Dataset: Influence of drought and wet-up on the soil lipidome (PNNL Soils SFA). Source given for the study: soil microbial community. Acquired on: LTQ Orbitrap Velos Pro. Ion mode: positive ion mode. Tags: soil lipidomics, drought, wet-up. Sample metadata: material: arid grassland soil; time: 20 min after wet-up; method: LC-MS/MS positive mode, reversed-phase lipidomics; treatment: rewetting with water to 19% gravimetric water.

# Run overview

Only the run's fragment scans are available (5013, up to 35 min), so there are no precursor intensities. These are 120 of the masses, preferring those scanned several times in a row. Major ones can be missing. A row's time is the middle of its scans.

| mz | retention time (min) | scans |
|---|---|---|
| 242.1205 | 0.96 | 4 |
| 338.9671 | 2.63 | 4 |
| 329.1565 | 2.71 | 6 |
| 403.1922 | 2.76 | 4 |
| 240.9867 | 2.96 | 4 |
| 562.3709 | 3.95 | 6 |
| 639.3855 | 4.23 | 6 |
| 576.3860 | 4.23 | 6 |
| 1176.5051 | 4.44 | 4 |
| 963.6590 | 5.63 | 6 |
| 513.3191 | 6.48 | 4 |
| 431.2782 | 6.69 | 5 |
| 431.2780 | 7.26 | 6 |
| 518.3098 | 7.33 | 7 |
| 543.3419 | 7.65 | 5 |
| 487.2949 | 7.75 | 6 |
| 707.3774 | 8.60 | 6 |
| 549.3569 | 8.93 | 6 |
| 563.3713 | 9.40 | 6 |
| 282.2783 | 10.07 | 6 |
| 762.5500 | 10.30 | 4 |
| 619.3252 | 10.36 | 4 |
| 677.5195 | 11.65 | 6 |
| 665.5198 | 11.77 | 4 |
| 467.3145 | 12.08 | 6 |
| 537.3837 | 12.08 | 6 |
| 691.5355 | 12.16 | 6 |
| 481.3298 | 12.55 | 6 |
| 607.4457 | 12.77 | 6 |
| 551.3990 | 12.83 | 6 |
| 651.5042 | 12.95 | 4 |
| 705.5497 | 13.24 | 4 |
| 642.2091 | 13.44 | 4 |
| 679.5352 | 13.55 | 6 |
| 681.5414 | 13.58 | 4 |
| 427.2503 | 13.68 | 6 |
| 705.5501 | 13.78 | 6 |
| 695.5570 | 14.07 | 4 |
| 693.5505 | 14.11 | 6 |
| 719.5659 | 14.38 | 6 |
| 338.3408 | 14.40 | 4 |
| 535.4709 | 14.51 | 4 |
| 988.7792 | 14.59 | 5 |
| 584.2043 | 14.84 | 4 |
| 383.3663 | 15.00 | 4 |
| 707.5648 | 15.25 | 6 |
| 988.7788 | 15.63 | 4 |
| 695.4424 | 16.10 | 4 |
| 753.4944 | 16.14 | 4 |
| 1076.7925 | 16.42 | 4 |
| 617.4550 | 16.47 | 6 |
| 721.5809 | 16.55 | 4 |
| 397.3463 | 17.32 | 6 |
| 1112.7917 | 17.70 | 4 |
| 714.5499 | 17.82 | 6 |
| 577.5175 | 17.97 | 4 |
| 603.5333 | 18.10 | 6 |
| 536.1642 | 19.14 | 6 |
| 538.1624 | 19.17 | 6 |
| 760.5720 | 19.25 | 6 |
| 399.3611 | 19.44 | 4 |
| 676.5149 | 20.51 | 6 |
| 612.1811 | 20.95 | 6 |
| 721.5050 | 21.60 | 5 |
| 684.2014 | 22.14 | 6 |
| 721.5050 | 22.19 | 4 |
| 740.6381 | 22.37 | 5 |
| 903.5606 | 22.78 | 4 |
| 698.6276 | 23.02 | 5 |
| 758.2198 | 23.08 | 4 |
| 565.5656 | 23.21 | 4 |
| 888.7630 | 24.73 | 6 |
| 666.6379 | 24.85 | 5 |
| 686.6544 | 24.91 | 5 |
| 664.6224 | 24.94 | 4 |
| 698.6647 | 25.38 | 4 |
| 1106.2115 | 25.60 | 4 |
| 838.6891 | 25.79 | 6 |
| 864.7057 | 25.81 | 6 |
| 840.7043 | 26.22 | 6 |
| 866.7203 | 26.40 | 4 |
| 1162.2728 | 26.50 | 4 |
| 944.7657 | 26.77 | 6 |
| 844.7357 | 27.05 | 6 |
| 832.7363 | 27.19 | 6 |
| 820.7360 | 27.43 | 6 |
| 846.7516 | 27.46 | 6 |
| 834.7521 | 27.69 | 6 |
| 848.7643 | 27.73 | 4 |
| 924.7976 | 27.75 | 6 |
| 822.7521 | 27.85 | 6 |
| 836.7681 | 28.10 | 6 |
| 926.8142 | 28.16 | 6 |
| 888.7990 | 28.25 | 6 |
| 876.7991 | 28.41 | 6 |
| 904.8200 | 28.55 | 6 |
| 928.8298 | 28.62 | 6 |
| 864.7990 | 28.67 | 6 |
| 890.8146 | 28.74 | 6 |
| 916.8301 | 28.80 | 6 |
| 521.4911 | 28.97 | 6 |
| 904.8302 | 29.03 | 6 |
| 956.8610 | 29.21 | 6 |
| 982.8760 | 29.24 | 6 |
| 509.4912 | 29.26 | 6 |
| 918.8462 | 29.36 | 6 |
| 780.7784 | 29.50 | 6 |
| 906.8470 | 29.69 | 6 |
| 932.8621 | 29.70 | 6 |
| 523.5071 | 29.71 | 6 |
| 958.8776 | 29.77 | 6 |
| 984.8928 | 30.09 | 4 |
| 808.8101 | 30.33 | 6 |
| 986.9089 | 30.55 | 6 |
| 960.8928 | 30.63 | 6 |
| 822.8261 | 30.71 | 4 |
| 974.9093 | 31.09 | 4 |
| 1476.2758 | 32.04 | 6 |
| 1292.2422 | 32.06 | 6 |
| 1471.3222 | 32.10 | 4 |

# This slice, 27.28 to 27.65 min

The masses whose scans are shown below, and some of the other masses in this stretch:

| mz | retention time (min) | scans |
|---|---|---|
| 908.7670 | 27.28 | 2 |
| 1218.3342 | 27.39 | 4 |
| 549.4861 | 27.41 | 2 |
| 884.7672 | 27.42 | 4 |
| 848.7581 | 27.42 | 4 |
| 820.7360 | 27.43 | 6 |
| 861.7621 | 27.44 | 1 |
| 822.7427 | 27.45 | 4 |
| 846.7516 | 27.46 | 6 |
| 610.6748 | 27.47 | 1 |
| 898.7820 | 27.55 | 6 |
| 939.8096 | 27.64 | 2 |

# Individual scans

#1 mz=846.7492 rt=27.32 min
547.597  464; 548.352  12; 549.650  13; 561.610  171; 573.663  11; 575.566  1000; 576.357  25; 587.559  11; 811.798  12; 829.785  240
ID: Composition C53H100NO6+; not identified further. A better scan would help confirm this.

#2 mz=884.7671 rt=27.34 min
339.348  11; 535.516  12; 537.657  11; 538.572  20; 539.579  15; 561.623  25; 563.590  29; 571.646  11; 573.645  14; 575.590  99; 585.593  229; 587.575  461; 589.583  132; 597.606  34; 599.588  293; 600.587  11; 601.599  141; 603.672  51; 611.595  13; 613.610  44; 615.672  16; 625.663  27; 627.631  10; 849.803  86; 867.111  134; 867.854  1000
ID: Ion formula probably C56H102NO6+.

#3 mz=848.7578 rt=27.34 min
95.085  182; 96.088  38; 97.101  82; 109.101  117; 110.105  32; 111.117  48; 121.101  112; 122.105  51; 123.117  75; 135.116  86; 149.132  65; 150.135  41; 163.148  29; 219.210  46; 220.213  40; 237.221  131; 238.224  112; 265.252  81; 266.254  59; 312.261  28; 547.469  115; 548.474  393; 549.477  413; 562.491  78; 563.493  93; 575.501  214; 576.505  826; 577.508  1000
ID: Ion formula probably C53H100NO6+. What was isolated is the M+2 isotope of that ion.

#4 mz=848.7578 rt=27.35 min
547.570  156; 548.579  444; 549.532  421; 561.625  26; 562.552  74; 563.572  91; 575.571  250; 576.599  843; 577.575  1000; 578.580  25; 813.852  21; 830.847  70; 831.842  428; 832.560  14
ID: Composition C53H100NO6+; not identified further. What was isolated is the M+2 isotope of that ion.

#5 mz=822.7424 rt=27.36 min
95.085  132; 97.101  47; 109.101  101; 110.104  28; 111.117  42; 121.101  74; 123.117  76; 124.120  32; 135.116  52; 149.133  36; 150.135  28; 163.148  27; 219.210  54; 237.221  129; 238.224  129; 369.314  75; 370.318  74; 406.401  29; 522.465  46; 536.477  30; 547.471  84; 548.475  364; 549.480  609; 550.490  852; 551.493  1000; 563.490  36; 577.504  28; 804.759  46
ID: By mass alone: 135.116 C10H15+, 123.117 C9H15+, 121.101 C9H13+, 109.101 C8H13+, 95.085 C7H11+.

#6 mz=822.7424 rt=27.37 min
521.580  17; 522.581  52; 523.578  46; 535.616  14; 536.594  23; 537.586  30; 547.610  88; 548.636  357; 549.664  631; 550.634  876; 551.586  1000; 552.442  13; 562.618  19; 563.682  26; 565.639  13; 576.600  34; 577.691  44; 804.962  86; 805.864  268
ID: Ion formula probably C51H98NO6+. What was isolated is the M+2 isotope of that ion.

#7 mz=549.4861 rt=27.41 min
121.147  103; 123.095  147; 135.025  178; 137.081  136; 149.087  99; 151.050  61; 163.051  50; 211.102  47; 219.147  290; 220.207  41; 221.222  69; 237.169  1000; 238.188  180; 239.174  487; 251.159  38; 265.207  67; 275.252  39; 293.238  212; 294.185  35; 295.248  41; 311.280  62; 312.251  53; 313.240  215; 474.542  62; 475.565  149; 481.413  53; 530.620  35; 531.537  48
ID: Composition C35H65O4+; not identified further. A better scan would help confirm this. Some main peaks are unassigned, so the spectrum may be mixed.

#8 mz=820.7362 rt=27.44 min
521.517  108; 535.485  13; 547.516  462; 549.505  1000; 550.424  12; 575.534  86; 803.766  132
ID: Ion formula probably C51H98NO6+.

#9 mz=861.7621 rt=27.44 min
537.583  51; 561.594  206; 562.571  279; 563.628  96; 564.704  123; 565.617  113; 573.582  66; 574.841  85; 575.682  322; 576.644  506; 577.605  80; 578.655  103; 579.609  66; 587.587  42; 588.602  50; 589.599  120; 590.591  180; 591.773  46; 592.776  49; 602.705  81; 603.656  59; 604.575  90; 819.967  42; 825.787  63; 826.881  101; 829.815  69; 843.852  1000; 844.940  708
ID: Composition C53H101N2O6+; not identified further. This ion alone may not settle the call.

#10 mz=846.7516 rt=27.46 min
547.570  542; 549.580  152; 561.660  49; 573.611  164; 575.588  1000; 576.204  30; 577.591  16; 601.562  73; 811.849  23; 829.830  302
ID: Composition C53H100NO6+; not identified further. A better scan would help confirm this.

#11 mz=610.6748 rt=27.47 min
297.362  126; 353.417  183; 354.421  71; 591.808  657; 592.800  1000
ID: Reads as inorganic or metal-containing ion. Estimated probability 0.65.

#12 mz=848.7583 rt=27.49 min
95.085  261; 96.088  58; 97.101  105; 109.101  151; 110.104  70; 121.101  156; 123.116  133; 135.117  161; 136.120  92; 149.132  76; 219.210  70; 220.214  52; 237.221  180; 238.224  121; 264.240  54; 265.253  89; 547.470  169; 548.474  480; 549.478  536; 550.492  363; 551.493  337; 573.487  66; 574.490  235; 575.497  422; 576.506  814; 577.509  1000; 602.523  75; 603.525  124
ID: Ion formula probably C53H100NO6+. What was isolated is the M+2 isotope of that ion.

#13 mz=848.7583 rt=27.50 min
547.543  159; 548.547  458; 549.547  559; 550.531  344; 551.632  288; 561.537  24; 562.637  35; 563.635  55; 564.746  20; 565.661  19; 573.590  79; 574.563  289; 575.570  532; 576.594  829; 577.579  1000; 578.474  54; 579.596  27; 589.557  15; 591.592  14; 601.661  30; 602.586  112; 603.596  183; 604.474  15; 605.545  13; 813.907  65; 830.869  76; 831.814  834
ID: Ion formula probably C53H100NO6+. What was isolated is the M+2 isotope of that ion.

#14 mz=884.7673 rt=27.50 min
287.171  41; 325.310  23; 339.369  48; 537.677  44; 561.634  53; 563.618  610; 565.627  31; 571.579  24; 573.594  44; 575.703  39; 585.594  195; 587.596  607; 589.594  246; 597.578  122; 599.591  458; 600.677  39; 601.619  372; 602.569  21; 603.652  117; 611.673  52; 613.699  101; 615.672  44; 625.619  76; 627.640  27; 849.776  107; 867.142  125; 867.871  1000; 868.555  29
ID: Composition C56H102NO6+; not identified further.

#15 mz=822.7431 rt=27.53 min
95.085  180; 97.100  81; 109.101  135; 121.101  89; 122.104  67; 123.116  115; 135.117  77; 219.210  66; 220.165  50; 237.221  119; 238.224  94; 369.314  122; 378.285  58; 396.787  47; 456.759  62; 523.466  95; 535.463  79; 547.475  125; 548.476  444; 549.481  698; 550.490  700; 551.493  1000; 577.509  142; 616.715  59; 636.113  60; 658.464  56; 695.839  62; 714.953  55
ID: Ion formula probably C51H98NO6+. What was isolated is the M+2 isotope of that ion.

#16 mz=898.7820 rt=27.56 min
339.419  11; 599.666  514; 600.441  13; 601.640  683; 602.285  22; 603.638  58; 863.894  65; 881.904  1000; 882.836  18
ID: Composition C57H104NO6+; not identified further. A better scan would help confirm this.

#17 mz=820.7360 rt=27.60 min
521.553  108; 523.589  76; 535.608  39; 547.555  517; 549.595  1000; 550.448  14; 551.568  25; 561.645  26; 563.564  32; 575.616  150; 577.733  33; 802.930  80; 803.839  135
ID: Ion formula probably C51H98NO6+.
Peaks: 549.595: C38H77O+

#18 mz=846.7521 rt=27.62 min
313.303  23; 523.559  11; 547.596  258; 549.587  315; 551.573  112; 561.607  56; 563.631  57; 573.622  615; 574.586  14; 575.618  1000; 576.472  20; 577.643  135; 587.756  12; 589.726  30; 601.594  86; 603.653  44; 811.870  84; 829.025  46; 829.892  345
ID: Ion formula probably C53H100NO6+.

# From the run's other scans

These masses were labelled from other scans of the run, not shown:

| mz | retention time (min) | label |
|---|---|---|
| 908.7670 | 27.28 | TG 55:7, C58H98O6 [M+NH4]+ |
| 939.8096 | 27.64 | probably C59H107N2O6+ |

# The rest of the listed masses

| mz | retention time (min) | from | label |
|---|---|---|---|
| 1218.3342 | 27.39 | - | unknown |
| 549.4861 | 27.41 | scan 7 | probably C35H65O4+ (the spectrum may be mixed) |
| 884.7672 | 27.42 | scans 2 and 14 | tentatively C56H102NO6+ |
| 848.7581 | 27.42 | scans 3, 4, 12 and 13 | perhaps an isotope peak of C53H100NO6+ |
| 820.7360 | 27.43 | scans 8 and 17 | tentatively C51H98NO6+ |
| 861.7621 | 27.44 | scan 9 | probably C53H101N2O6+ |
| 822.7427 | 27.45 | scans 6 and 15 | perhaps an isotope peak of C51H98NO6+ |
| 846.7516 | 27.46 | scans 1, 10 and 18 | probably C53H100NO6+ |
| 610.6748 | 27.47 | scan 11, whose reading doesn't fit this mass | unknown |
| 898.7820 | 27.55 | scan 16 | probably C57H104NO6+ |